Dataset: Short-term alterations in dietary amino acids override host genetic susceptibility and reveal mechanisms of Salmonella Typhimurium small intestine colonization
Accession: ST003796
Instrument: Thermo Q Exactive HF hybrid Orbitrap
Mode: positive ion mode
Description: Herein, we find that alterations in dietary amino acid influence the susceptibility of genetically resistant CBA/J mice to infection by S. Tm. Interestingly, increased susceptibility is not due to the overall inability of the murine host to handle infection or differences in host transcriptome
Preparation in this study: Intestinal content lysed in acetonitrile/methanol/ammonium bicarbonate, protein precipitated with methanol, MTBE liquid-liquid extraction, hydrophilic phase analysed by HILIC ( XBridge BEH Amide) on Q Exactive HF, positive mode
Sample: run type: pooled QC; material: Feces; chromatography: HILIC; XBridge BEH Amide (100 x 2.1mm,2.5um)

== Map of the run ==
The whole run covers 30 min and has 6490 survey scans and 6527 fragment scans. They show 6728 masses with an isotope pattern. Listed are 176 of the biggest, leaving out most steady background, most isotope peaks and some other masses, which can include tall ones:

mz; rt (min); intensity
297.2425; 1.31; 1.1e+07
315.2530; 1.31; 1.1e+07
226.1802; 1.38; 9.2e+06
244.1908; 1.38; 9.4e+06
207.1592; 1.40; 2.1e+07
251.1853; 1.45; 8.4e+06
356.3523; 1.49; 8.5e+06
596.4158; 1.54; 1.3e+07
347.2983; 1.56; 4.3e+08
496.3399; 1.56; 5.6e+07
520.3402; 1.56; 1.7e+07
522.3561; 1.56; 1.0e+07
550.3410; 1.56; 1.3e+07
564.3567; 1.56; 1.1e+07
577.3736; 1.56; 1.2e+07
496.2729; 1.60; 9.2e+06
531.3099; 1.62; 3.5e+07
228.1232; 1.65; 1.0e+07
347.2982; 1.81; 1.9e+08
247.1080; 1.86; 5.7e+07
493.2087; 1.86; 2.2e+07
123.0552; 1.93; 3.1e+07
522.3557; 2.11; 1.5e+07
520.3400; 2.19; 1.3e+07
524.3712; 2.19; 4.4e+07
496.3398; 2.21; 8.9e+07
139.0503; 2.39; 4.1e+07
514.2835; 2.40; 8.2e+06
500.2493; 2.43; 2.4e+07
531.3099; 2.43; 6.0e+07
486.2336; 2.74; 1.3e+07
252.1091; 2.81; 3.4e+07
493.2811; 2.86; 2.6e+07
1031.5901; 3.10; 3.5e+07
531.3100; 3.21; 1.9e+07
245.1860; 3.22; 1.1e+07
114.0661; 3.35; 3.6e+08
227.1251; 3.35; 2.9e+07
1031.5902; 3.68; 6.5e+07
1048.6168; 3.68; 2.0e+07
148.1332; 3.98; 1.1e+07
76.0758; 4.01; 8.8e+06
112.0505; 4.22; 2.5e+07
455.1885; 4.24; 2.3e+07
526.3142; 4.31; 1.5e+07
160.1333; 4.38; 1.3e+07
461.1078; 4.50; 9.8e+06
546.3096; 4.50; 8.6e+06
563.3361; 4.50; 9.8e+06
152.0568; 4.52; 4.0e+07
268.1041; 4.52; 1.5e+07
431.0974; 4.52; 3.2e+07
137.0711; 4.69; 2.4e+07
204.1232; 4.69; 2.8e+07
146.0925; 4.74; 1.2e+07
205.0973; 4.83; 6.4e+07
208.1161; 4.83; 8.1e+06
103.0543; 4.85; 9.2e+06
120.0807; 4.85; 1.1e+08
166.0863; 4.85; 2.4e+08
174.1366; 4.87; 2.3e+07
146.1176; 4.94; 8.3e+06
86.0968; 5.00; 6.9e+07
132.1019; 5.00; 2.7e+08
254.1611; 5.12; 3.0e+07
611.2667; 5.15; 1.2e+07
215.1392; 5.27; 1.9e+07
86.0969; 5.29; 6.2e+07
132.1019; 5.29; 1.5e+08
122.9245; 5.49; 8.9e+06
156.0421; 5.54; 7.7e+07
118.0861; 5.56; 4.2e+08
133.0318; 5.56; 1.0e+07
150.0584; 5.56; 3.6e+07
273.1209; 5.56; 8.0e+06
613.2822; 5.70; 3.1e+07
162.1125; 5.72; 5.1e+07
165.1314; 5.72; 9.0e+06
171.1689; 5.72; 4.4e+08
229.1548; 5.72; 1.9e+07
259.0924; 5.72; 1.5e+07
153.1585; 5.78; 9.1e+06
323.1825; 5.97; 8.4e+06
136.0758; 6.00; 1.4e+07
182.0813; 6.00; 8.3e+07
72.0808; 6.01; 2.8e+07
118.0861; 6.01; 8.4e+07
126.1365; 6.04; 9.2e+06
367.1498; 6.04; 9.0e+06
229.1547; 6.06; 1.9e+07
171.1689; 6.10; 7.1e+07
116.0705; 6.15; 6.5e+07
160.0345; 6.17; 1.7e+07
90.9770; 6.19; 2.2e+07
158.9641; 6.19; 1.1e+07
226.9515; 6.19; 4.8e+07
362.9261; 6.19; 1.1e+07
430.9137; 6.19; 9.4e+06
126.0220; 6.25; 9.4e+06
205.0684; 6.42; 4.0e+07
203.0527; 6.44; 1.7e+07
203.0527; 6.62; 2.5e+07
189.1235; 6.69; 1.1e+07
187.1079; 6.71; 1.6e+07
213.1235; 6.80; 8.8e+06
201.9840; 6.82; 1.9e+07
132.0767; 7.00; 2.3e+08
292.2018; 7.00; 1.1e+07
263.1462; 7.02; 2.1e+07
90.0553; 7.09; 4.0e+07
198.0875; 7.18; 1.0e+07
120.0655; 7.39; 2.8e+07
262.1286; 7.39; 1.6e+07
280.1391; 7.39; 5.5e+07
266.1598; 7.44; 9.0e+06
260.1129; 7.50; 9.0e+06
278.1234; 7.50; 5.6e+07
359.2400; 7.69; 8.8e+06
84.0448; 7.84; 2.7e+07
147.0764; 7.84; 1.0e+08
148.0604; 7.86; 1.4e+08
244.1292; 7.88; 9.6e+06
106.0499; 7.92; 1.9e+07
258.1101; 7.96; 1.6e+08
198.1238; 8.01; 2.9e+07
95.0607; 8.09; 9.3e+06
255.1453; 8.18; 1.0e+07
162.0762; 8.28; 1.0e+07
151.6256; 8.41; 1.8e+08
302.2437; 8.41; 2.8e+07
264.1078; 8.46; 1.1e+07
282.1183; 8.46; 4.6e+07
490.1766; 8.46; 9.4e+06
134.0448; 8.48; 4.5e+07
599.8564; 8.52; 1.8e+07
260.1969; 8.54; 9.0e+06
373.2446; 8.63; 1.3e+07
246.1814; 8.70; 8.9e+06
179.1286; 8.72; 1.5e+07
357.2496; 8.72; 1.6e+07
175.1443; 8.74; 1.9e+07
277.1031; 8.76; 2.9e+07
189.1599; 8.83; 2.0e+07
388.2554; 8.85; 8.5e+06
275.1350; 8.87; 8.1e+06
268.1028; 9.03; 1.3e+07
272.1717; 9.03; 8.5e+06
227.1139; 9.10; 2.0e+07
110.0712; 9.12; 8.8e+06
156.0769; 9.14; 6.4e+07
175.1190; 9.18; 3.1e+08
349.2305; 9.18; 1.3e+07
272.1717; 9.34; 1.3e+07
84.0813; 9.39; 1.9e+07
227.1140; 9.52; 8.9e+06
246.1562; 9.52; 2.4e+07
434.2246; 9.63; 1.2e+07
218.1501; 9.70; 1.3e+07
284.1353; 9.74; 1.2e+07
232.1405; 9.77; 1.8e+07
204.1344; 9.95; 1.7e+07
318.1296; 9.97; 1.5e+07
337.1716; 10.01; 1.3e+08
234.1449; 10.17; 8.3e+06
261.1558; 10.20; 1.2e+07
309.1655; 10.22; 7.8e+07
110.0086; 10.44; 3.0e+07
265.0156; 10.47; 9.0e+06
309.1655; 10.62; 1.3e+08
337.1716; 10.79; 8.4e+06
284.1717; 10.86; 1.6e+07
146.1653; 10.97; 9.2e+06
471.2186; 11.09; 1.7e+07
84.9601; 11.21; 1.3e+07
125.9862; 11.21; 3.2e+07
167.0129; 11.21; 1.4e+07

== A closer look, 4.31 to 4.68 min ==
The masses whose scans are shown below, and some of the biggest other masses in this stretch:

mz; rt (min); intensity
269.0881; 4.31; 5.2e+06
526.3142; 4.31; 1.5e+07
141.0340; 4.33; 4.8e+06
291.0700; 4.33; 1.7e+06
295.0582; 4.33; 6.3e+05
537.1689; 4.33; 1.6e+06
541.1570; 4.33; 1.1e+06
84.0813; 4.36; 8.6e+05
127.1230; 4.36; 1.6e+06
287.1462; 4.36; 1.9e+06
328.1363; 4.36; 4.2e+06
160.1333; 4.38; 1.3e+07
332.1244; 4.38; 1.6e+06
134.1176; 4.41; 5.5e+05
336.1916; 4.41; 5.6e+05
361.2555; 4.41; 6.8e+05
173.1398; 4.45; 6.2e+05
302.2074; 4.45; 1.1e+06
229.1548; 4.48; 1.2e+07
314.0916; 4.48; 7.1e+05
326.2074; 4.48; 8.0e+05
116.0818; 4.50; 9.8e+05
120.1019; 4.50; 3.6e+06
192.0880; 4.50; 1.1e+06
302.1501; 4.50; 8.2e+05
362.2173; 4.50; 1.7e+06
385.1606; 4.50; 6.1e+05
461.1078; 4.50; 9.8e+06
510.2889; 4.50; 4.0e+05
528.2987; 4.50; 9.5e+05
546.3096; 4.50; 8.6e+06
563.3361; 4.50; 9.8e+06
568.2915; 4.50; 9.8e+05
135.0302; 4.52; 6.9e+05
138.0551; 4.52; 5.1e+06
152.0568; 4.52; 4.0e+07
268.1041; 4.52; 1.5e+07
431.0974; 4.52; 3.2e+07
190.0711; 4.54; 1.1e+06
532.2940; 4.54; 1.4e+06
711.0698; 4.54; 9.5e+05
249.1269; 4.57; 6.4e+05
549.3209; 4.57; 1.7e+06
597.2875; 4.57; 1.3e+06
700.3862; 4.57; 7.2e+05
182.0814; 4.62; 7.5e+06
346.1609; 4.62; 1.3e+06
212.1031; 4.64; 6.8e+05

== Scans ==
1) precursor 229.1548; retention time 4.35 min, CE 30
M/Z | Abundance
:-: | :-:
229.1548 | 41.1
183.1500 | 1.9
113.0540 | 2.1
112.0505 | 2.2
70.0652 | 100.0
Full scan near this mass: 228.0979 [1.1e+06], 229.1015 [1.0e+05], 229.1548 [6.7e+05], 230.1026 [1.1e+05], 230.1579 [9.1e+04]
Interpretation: Tentatively Pro-ile, CCC(C)C(NC(=O)C1CCCN1)C(=O)O or a related isomer (C11H20N2O3, [M+H]+).
Assigned peaks: m/z 229.1548 C11H21N2O3+ precursor | m/z 70.0652 C4H8N+
Possible structures for C11H20N2O3 [M+H]+ (probability): Pro-ile, CCC(C)C(NC(=O)C1CCCN1)C(=O)O, p=38% | none of these, p=62%

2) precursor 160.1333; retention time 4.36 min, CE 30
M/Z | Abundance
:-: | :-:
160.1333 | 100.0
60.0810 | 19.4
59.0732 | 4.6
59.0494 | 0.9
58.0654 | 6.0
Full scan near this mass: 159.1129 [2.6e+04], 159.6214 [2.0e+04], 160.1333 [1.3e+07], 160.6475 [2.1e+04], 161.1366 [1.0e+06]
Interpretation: Composition C8H18NO2+; not identified further.
Assigned peaks: m/z 160.1333 C8H18NO2+ precursor | m/z 60.0810 C3H10N+ | m/z 59.0494 C3H7O+ | m/z 58.0654 C3H8N+

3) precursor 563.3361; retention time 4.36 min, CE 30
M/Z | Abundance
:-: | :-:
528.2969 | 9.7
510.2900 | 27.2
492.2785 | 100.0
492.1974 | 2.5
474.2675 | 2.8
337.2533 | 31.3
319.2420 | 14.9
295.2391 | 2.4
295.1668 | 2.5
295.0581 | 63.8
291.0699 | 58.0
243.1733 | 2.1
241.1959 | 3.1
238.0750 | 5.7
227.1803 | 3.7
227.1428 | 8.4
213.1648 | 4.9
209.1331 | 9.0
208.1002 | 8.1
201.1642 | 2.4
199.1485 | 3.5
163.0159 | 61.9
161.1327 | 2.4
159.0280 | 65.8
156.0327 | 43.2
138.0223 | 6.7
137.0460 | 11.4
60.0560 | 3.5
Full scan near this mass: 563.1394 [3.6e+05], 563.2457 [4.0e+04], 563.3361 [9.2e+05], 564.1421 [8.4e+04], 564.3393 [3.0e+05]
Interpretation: Tentatively CC(CCC(=O)NC(CO)CS(=O)(=O)O)C1CCC2C3C(O)CC4CC(O)CCC4(C)C3CC(O)C12C or a related isomer (C27H47NO8S, [M+NH4]+). Likely class: Steroids and steroid derivatives.
Assigned peaks: m/z 510.2900 C27H44NO6S+ loss of 2 H2O + NH3 | m/z 492.2785 C27H42NO5S+ | m/z 337.2533 C24H33O+ | m/z 238.0750 C8H16NO5S+ | m/z 227.1428 C16H19O+ | m/z 213.1648 C16H21+ | m/z 209.1331 C16H17+ | m/z 208.1002 C8H18NO3S+ | m/z 159.0280 C6H7O5+ | m/z 156.0327 C3H10NO4S+ | m/z 138.0223 C3H8NO3S+
Possible structures for C27H47NO8S [M+NH4]+ (probability): CC(CCC(=O)NC(CO)CS(=O)(=O)O)C1CCC2C3C(O)CC4CC(O)CCC4(C)C3CC(O)C12C, p=41% | CC(CCC(=O)NCC(O)CS(=O)(=O)O)C1CCC2C3C(O)CC4CC(O)CCC4(C)C3CC(O)C12C (in silico), p=6% | none of these, p=53%

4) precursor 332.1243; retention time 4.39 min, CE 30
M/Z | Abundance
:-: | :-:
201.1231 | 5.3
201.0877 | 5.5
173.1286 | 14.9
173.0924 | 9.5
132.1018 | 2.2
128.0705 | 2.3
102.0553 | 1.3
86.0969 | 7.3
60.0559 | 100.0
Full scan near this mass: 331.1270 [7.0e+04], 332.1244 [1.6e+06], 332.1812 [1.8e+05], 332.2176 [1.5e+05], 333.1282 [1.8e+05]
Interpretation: Ion C16H18N3O5+; neutral C16H17N3O5, RDBE 10; structure open.
Assigned peaks: m/z 201.0877 C8H13N2O4+ | m/z 173.0924 C7H13N2O3+ | m/z 86.0969 C5H12N+

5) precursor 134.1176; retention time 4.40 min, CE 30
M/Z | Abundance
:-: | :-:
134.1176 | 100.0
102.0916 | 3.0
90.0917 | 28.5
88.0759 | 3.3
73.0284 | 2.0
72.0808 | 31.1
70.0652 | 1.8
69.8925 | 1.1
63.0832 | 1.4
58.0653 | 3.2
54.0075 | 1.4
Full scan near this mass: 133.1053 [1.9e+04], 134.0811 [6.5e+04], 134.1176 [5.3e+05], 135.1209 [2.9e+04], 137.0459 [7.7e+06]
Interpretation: Composition C6H16NO2+; not identified further. Likely class: Organonitrogen compounds.
Assigned peaks: m/z 134.1176 C6H16NO2+ precursor | m/z 102.0916 C5H12NO+ loss of CH4O | m/z 90.0917 C4H12NO+ loss of C2H4O | m/z 88.0759 C4H10NO+ loss of C2H6O | m/z 73.0284 C3H5O2+ | m/z 72.0808 C4H10N+ loss of C2H6O2 | m/z 70.0652 C4H8N+ | m/z 58.0653 C3H8N+ loss of C3H8O2
Possible structures (probability): bis(2-hydroxyethyl)-dimethylazanium, C[N+](C)(CCO)CCO as [M]+, p=46% | Ethyl diethanolamine, CCN(CCO)CCO as [M+H]+, p=3% | none of these, p=51%

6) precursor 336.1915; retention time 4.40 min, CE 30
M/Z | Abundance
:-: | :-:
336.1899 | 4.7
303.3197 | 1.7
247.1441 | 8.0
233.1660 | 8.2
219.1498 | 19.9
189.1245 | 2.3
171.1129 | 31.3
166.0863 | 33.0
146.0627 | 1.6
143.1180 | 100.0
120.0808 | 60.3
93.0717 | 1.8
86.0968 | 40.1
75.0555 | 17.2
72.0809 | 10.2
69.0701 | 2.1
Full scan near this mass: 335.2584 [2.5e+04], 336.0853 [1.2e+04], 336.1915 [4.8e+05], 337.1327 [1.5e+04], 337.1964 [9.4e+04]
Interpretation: C17H26N3O4+; most likely C17H25N3O4 as [M+H]+. No structure assigned.
Assigned peaks: m/z 336.1899 C17H26N3O4+ precursor | m/z 247.1441 C14H19N2O2+ loss of C3H7NO2 | m/z 233.1660 C14H21N2O+ | m/z 219.1498 C13H19N2O+ | m/z 171.1129 C8H15N2O2+ | m/z 166.0863 C9H12NO2+ | m/z 143.1180 C7H15N2O+ | m/z 120.0808 C8H10N+ | m/z 86.0968 C5H12N+ | m/z 75.0555 C2H7N2O+ | m/z 72.0809 C4H10N+
Possible structures for C17H25N3O4 [M+H]+ (probability): Gly-Leu-Phe, CC(C)CC(NC(=O)CN)C(=O)NC(Cc1ccccc1)C(=O)O, p=20% | Leu-Gly-Phe, CC(C)CC(N)C(=O)NCC(=O)NC(Cc1ccccc1)C(=O)O, p=5% | Val-Ala-Phe, CC(NC(=O)C(N)C(C)C)C(=O)NC(Cc1ccccc1)C(=O)O, p=4% | none of these, p=71%

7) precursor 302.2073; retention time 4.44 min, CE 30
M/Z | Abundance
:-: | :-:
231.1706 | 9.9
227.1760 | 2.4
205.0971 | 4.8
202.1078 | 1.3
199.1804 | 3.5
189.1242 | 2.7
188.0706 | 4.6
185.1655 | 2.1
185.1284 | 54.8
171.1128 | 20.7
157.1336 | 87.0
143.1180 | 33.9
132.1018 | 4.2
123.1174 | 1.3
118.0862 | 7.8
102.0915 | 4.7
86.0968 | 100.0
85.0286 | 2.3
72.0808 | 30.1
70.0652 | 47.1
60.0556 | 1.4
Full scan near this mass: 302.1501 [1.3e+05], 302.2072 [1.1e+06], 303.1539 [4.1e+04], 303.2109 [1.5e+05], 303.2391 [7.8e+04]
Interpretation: C14H28N3O4+; most likely C14H27N3O4 as [M+H]+. No structure assigned.
Assigned peaks: m/z 231.1706 C11H23N2O3+ loss of C3H5NO | m/z 185.1284 C9H17N2O2+ | m/z 171.1128 C8H15N2O2+ | m/z 157.1336 C8H17N2O+ | m/z 143.1180 C7H15N2O+ | m/z 132.1018 C6H14NO2+ | m/z 118.0862 C5H12NO2+ | m/z 102.0915 C5H12NO+ | m/z 86.0968 C5H12N+ | m/z 72.0808 C4H10N+ | m/z 70.0652 C4H8N+

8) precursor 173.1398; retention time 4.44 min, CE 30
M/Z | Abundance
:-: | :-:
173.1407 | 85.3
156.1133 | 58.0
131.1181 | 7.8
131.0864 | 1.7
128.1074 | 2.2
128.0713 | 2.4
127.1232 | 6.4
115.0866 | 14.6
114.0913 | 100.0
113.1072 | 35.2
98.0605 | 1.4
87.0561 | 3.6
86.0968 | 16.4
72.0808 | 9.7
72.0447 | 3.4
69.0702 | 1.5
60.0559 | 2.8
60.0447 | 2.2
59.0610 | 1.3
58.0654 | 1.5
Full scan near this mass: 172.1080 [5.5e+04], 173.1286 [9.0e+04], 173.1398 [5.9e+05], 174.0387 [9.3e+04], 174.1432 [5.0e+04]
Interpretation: Tentative: Acetylagmatine (C7H16N4O, [M+H]+), CC(=O)NCCCCN=C(N)N, or a close isomer.
Assigned peaks: m/z 173.1407 C7H17N4O+ precursor | m/z 156.1133 C7H14N3O+ loss of NH3 | m/z 131.1181 C6H15N2O+ loss of CH2N2 | m/z 115.0866 C5H11N2O+ loss of C2H6N2 | m/z 114.0913 C6H12NO+ loss of CH5N3 | m/z 113.1072 C6H13N2+ loss of CH4N2O

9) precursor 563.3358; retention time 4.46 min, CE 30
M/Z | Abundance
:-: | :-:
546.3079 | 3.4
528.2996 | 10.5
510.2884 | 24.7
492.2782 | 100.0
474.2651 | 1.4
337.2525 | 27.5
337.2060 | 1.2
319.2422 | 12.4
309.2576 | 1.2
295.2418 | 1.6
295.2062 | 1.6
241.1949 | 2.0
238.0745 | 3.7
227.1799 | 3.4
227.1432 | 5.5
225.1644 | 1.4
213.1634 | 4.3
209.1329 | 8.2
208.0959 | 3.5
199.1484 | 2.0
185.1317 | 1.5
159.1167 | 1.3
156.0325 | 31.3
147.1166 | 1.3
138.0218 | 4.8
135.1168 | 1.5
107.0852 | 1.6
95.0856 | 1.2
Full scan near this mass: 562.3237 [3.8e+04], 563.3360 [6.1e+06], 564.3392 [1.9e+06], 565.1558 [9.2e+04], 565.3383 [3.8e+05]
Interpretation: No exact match. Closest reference: Cys-CA, CC(CCC(=O)NC(CS)C(=O)O)C1CCC2C3C(O)CC4CC(O)CCC4(C)C3CC(O)C12C ([M+NH4]+ 529.3306), shifted by +34.0055 (+H2O2). Formula C27H47NO8S, [M+NH4]+. Most simply two hydroxyls across a double bond, position undetermined. The formula is firmer than the structure.
Assigned peaks: m/z 528.2996 C27H46NO7S+ loss of H2O + NH3 | m/z 510.2884 C27H44NO6S+ loss of 2 H2O + NH3 | m/z 492.2782 C27H42NO5S+ | m/z 238.0745 C8H16NO5S+ | m/z 227.1432 C16H19O+ | m/z 225.1644 C17H21+ | m/z 213.1634 C16H21+ | m/z 199.1484 C15H19+ | m/z 185.1317 C14H17+ | m/z 159.1167 C12H15+ | m/z 156.0325 C3H10NO4S+ | m/z 107.0852 C8H11+

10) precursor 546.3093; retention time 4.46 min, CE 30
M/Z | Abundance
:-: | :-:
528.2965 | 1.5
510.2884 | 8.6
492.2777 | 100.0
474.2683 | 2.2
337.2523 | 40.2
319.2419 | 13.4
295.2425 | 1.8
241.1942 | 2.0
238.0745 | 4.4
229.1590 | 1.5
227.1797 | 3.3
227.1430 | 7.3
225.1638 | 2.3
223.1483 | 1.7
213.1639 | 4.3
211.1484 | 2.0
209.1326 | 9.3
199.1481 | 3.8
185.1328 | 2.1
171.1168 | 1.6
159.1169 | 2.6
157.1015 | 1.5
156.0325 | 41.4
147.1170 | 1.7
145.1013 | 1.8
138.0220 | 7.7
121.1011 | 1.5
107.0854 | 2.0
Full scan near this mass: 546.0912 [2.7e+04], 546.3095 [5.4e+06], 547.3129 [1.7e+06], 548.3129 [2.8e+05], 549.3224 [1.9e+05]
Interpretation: Elutes with scan 3, and the two masses fit one molecule, C27H47NO8S, as [M+NH4]+ there and [M+H]+ here. The ion is then C27H48NO8S+.
Assigned peaks: m/z 510.2884 C27H44NO6S+ loss of 2 H2O | m/z 492.2777 C27H42NO5S+ loss of 3 H2O | m/z 337.2523 C24H33O+ | m/z 319.2419 C24H31+ | m/z 238.0745 C8H16NO5S+ | m/z 227.1430 C16H19O+ | m/z 213.1639 C16H21+ | m/z 209.1326 C16H17+ | m/z 156.0325 C3H10NO4S+ | m/z 138.0220 C3H8NO3S+
Possible structures for C27H47NO8S [M+H]+ (probability): CC(CCC(=O)NC(CO)CS(=O)(=O)O)C1CCC2C3C(O)CC4CC(O)CCC4(C)C3CC(O)C12C, p=45% | CC(CCC(=O)NCC(O)CS(=O)(=O)O)C1CCC2C3C(O)CC4CC(O)CCC4(C)C3CC(O)C12C (in silico), p=7% | none of these, p=48%

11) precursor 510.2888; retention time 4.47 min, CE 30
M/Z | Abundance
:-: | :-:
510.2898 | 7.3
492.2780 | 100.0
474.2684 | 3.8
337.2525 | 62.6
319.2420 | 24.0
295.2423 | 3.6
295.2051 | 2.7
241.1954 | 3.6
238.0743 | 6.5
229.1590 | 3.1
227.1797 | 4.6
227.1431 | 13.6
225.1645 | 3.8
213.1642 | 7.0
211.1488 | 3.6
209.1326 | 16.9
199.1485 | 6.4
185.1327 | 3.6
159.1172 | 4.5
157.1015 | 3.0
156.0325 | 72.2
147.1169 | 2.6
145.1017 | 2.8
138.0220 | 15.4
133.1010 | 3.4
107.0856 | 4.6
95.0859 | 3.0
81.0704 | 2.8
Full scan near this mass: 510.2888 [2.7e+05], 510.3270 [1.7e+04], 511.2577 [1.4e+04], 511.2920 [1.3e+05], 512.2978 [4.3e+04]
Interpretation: Appears at about the same time as scan 3, and the two masses fit one molecule, C27H47NO8S, as [M+NH4]+ there and [M+H-2H2O]+ here. That would make the ion C27H44NO6S+.
Assigned peaks: m/z 510.2898 C27H44NO6S+ precursor | m/z 492.2780 C27H42NO5S+ loss of H2O | m/z 337.2525 C24H33O+ | m/z 319.2420 C24H31+ | m/z 238.0743 C8H16NO5S+ | m/z 227.1797 C17H23+ | m/z 227.1431 C16H19O+ | m/z 213.1642 C16H21+ | m/z 209.1326 C16H17+ | m/z 199.1485 C15H19+ | m/z 159.1172 C12H15+ | m/z 156.0325 C3H10NO4S+ | m/z 138.0220 C3H8NO3S+ | m/z 107.0856 C8H11+

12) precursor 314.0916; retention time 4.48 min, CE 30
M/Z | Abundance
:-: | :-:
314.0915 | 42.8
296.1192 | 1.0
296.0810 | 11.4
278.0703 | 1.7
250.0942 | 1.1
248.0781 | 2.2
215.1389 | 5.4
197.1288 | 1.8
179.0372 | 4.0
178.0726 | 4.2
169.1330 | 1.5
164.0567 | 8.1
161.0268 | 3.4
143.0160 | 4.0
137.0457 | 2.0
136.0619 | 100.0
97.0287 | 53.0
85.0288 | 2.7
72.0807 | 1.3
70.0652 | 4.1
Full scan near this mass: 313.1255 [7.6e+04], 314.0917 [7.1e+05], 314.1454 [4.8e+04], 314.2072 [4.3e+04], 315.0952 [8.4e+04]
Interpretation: [M+H]+ of C11H15N5O4S. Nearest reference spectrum 5'-Deoxy-5'-(methylsulfinyl)adenosine, CS(=O)CC1OC(n2cnc3c(N)ncnc32)C(O)C1O; the fit is partial, so an isomer is as likely.
Assigned peaks: m/z 314.0915 C11H16N5O4S+ precursor | m/z 178.0726 C7H8N5O+ | m/z 164.0567 C6H6N5O+ | m/z 143.0160 C6H7O2S+ | m/z 136.0619 C5H6N5+ | m/z 97.0287 C5H5O2+ | m/z 70.0652 C4H8N+

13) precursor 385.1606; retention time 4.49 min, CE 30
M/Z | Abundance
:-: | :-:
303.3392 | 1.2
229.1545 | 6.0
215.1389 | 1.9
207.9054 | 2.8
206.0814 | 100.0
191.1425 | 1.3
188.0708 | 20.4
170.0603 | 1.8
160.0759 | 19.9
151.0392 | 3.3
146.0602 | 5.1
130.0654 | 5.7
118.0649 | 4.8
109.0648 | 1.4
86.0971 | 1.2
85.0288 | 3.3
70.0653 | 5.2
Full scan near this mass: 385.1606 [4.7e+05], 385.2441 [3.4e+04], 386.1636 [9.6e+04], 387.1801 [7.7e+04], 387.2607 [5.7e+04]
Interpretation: C17H25N2O8+; most likely C17H21NO8 as [M+NH4]+. No structure assigned. Likely class: Indoles and derivatives.
Assigned peaks: m/z 229.1545 C11H21N2O3+ | m/z 206.0814 C11H12NO3+ | m/z 188.0708 C11H10NO2+ | m/z 160.0759 C10H10NO+ | m/z 146.0602 C9H8NO+ | m/z 130.0654 C9H8N+ | m/z 118.0649 C8H8N+ | m/z 70.0653 C4H8N+
Possible structures for C17H21NO8 [M+NH4]+ (probability): O=C(O)C(Cc1c[nH]c2ccccc12)OC1OC(CO)C(O)C(O)C1O (in silico), p=12% | none of these, p=88%

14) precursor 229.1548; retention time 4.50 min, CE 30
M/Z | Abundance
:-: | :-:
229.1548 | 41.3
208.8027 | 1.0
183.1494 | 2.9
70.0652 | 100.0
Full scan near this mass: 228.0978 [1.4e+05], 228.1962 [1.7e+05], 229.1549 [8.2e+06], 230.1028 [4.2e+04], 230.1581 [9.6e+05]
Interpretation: Composition C11H21N2O3+; not identified further.
Assigned peaks: m/z 229.1548 C11H21N2O3+ precursor | m/z 70.0652 C4H8N+
Possible structures for C11H20N2O3 [M+H]+ (probability): Pro-ile, CCC(C)C(NC(=O)C1CCCN1)C(=O)O, p=25% | none of these, p=75%

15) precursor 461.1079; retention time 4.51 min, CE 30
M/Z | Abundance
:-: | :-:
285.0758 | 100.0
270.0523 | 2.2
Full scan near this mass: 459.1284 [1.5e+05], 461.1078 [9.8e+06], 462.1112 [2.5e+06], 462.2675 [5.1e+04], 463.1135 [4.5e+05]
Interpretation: Composition C22H21O11+; not identified further.
Assigned peaks: m/z 285.0758 C16H13O5+

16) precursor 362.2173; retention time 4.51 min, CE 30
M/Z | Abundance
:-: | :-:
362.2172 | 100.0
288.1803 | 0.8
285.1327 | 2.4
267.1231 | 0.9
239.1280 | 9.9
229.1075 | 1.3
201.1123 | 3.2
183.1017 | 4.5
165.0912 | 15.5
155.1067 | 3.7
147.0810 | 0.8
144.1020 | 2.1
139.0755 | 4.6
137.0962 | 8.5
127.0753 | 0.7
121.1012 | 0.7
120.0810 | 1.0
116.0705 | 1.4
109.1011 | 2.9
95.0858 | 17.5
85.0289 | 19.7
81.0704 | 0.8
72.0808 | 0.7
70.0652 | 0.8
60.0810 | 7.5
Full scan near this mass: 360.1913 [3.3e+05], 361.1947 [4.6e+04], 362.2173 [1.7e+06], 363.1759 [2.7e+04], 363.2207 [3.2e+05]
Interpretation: Composition C17H32NO7+; not identified further. Likely class: Fatty Acyls.
Assigned peaks: m/z 362.2172 C17H32NO7+ precursor | m/z 288.1803 C14H26NO5+ loss of C3H6O2 | m/z 285.1327 C14H21O6+ | m/z 267.1231 C14H19O5+ | m/z 229.1075 C11H17O5+ | m/z 201.1123 C10H17O4+ | m/z 183.1017 C10H15O3+ | m/z 165.0912 C10H13O2+ | m/z 155.1067 C9H15O2+ | m/z 144.1020 C7H14NO2+ | m/z 139.0755 C8H11O2+ | m/z 137.0962 C9H13O+ | m/z 120.0810 C8H10N+ | m/z 116.0705 C5H10NO2+ | m/z 109.1011 C8H13+ | m/z 95.0858 C7H11+ | m/z 85.0289 C4H5O2+ | m/z 70.0652 C4H8N+ | m/z 60.0810 C3H10N+

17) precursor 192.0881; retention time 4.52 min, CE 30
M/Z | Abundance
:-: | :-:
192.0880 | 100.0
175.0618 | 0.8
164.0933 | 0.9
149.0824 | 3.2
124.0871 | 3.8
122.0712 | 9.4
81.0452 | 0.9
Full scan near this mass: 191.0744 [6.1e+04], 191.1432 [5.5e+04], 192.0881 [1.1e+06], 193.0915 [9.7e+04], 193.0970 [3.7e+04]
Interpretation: C8H10N5O+; most likely C8H9N5O as [M+H]+. No structure assigned.
Assigned peaks: m/z 192.0880 C8H10N5O+ precursor | m/z 175.0618 C8H7N4O+ loss of NH3 | m/z 164.0933 C7H10N5+ loss of CO | m/z 149.0824 C7H9N4+ loss of HNCO | m/z 124.0871 C6H10N3+ loss of C2N2O | m/z 122.0712 C6H8N3+ loss of C2H2N2O | m/z 81.0452 C4H5N2+
Possible structures for C8H9N5O [M+H]+ (probability): 2-amino-6,7-dimethyl-4-hydroxypteridine, Cc1nc2nc(N)[nH]c(=O)c2nc1C, p=18% | 4-imino-6,7-dimethyl-4aH-pteridin-2-one, CC1=NC2=NC(=O)NC(=N)C2N=C1C, p=6% | none of these, p=76%

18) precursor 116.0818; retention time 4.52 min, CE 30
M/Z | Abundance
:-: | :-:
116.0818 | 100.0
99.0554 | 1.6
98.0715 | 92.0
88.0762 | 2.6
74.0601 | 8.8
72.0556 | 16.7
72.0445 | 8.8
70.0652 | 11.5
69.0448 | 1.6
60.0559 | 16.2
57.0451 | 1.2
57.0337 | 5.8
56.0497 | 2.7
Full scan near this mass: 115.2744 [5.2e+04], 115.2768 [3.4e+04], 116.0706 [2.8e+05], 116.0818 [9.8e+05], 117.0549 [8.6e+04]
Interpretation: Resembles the [M+H]+ spectrum of 3-Guanidinopropionic acid (N=C(N)NCCC(=O)O, m/z 132.0768); the precursor differs by -O. That gives C4H9N3O ([M+H]+). The link is tentative.
Assigned peaks: m/z 116.0818 C4H10N3O+ precursor | m/z 99.0554 C4H7N2O+ loss of NH3 | m/z 98.0715 C4H8N3+ loss of H2O | m/z 74.0601 C3H8NO+ loss of CH2N2 | m/z 72.0445 C3H6NO+ loss of CH4N2 | m/z 57.0451 C2H5N2+ loss of C2H5NO | m/z 57.0337 C3H5O+ loss of CH5N3 | m/z 56.0497 C3H6N+ loss of CH4N2O

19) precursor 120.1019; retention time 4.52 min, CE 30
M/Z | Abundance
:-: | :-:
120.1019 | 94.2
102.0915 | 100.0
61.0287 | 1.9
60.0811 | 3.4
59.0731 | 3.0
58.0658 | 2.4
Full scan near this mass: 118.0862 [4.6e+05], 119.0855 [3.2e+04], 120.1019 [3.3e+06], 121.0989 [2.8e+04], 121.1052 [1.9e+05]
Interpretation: Composition C5H14NO2+; not identified further. Likely class: Organonitrogen compounds.
Assigned peaks: m/z 120.1019 C5H14NO2+ precursor | m/z 102.0915 C5H12NO+ loss of H2O
Possible structures for C5H13NO2 [M+H]+ (probability): 1-hydroxy-2-(trimethylazaniumyl)ethanolate, C[N+](C)(C)CC([O-])O, p=47% | none of these, p=53%

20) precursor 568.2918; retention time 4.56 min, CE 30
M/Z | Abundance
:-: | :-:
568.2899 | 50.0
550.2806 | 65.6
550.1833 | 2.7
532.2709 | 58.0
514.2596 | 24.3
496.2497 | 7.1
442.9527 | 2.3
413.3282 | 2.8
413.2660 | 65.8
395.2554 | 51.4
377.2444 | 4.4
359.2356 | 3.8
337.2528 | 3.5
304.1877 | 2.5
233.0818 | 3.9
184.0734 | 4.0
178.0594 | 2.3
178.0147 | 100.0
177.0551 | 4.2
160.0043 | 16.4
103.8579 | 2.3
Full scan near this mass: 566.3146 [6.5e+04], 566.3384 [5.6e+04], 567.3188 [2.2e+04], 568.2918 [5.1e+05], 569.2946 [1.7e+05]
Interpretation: Comes out with scan 3, and together they fit one molecule, C27H47NO8S, as [M+NH4]+ there and [M+Na]+ here. [M+Na]+ of C27H47NO8S; best candidate, uncertain: CC(CCC(=O)NC(CO)CS(=O)(=O)O)C1CCC2C3C(O)CC4CC(O)CCC4(C)C3CC(O)C12C. Likely class: Steroids and steroid derivatives.
Assigned peaks: m/z 568.2899 C27H47NNaO8S+ precursor | m/z 550.2806 C27H45NNaO7S+ loss of H2O | m/z 413.2660 C24H38NaO4+ | m/z 178.0147 C3H9NNaO4S+ | m/z 177.0551 C10H9O3+ | m/z 160.0043 C3H7NNaO3S+
Possible structures for C27H47NO8S [M+Na]+ (probability): CC(CCC(=O)NC(CO)CS(=O)(=O)O)C1CCC2C3C(O)CC4CC(O)CCC4(C)C3CC(O)C12C, p=70% | none of these, p=30%

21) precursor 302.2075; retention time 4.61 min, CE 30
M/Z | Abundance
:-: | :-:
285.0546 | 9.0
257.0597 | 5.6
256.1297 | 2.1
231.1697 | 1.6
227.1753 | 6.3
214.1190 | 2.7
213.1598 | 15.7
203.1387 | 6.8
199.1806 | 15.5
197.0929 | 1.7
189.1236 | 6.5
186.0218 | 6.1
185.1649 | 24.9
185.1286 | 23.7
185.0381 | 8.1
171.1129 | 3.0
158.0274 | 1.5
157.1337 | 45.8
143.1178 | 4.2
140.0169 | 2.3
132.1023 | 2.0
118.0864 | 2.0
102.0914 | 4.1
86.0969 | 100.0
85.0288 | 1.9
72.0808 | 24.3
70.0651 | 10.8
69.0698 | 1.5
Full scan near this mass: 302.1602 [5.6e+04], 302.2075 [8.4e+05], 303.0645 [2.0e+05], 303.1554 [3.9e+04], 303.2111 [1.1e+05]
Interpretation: Tentatively Ala-Ile-Val, CCC(C)C(NC(=O)C(C)N)C(=O)NC(C(=O)O)C(C)C or a related isomer (C14H27N3O4, [M+H]+).
Assigned peaks: m/z 227.1753 C12H23N2O2+ loss of C2H5NO2 | m/z 213.1598 C11H21N2O2+ loss of C3H7NO2 | m/z 203.1387 C9H19N2O3+ loss of C5H9NO | m/z 199.1806 C11H23N2O+ | m/z 189.1236 C8H17N2O3+ | m/z 185.1649 C10H21N2O+ | m/z 185.1286 C9H17N2O2+ | m/z 157.1337 C8H17N2O+ | m/z 143.1178 C7H15N2O+ | m/z 102.0914 C5H12NO+ | m/z 86.0969 C5H12N+ | m/z 72.0808 C4H10N+ | m/z 70.0651 C4H8N+

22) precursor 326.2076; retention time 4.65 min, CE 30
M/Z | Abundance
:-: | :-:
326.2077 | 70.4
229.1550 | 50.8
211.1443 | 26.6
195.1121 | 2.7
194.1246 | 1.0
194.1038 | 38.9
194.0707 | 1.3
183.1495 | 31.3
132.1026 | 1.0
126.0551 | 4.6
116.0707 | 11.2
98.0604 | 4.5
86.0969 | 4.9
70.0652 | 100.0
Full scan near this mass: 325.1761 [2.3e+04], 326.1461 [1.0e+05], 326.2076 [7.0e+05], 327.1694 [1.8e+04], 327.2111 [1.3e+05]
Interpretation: C16H28N3O4+; most likely C16H27N3O4 as [M+H]+. No structure assigned.
Assigned peaks: m/z 326.2077 C16H28N3O4+ precursor | m/z 229.1550 C11H21N2O3+ loss of C5H7NO | m/z 211.1443 C11H19N2O2+ | m/z 183.1495 C10H19N2O+ | m/z 126.0551 C6H8NO2+ | m/z 116.0707 C5H10NO2+ | m/z 98.0604 C5H8NO+ | m/z 86.0969 C5H12N+ | m/z 70.0652 C4H8N+
Possible structures for C16H27N3O4 [M+H]+ (probability): Pro-Leu-Pro, CC(C)CC(NC(=O)C1CCCN1)C(=O)N1CCCC1C(=O)O, p=21% | Pro-Ile-Pro, CCC(C)C(NC(=O)C1CCCN1)C(=O)N1CCCC1C(=O)O, p=18% | none of these, p=61%

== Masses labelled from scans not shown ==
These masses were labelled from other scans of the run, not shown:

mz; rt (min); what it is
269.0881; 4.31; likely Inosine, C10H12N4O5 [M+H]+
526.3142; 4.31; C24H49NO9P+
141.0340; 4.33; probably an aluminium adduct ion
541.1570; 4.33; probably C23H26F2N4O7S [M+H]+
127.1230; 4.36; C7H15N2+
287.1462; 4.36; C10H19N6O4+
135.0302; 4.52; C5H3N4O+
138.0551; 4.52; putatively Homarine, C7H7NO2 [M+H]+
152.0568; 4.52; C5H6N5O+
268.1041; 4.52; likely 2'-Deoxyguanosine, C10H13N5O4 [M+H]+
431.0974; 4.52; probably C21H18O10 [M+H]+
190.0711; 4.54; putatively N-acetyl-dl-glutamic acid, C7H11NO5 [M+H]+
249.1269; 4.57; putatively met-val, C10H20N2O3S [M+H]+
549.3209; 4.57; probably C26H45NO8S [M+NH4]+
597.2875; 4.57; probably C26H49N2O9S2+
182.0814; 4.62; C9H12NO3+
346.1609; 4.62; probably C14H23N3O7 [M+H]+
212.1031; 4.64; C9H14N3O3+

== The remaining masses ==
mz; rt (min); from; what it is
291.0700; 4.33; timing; probably [M+Na]+ of the molecule that gives 269.0881 (likely Inosine)
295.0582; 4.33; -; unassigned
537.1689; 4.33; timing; probably [2M+H]+ of the molecule that gives 269.0881 (likely Inosine)
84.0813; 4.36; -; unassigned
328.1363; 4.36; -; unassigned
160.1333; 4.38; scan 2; C8H18NO2+
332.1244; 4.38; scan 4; C16H18N3O5+
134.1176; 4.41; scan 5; C6H16NO2+
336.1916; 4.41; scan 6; probably C17H25N3O4 [M+H]+
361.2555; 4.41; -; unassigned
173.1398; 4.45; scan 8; tentatively Acetylagmatine or an isomer, C7H16N4O [M+H]+
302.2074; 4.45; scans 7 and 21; tentatively Ala-Ile-Val or an isomer, C14H27N3O4 [M+H]+
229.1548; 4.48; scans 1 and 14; tentatively Pro-ile or an isomer, C11H20N2O3 [M+H]+
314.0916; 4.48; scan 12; tentatively 5'-Deoxy-5'-(methylsulfinyl)adenosine or an isomer, C11H15N5O4S [M+H]+
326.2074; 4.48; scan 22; probably C16H27N3O4 [M+H]+
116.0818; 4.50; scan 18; probably C4H9N3O [M+H]+
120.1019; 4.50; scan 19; C5H14NO2+
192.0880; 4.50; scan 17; probably C8H9N5O [M+H]+
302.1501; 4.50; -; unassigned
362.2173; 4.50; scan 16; C17H32NO7+
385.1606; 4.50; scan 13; probably C17H21NO8 [M+NH4]+
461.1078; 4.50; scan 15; C22H21O11+
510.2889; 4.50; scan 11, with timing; probably [M+H-2H2O]+ of the molecule that gives 563.3361 (C27H47NO8S)
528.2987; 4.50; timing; probably [M+H-H2O]+ of the molecule that gives 563.3361 (C27H47NO8S)
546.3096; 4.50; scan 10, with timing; probably [M+H]+ of the molecule that gives 563.3361 (C27H47NO8S)
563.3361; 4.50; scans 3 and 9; tentatively CC(CCC(=O)NC(CO)CS(=O)(=O)O)C1CCC2C3C(O)CC4CC(O)CCC4(C)C3CC(O)C12C or an isomer, C27H47NO8S [M+NH4]+
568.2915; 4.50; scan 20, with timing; probably [M+Na]+ of the molecule that gives 563.3361 (C27H47NO8S)
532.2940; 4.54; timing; probably [M+H]+ of the molecule that gives 549.3209 (C26H45NO8S)
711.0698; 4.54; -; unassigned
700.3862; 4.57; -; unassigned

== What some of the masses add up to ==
- At 4.31 min, 3 masses probably come from one molecule, likely Inosine (C10H12N4O5): 269.0881 [M+H]+, 291.0700 [M+Na]+ and 537.1689 [2M+H]+.
- At 4.50 min, 5 masses probably come from one molecule, tentatively CC(CCC(=O)NC(CO)CS(=O)(=O)O)C1CCC2C3C(O)CC4CC(O)CCC4(C)C3CC(O)C12C or an isomer (C27H47NO8S): 563.3361 [M+NH4]+, 546.3096 [M+H]+, 568.2915 [M+Na]+, 528.2987 [M+H-H2O]+ and 510.2889 [M+H-2H2O]+.
- At 4.57 min, 2 masses probably come from one molecule, C26H45NO8S: 549.3209 [M+NH4]+ and 532.2940 [M+H]+.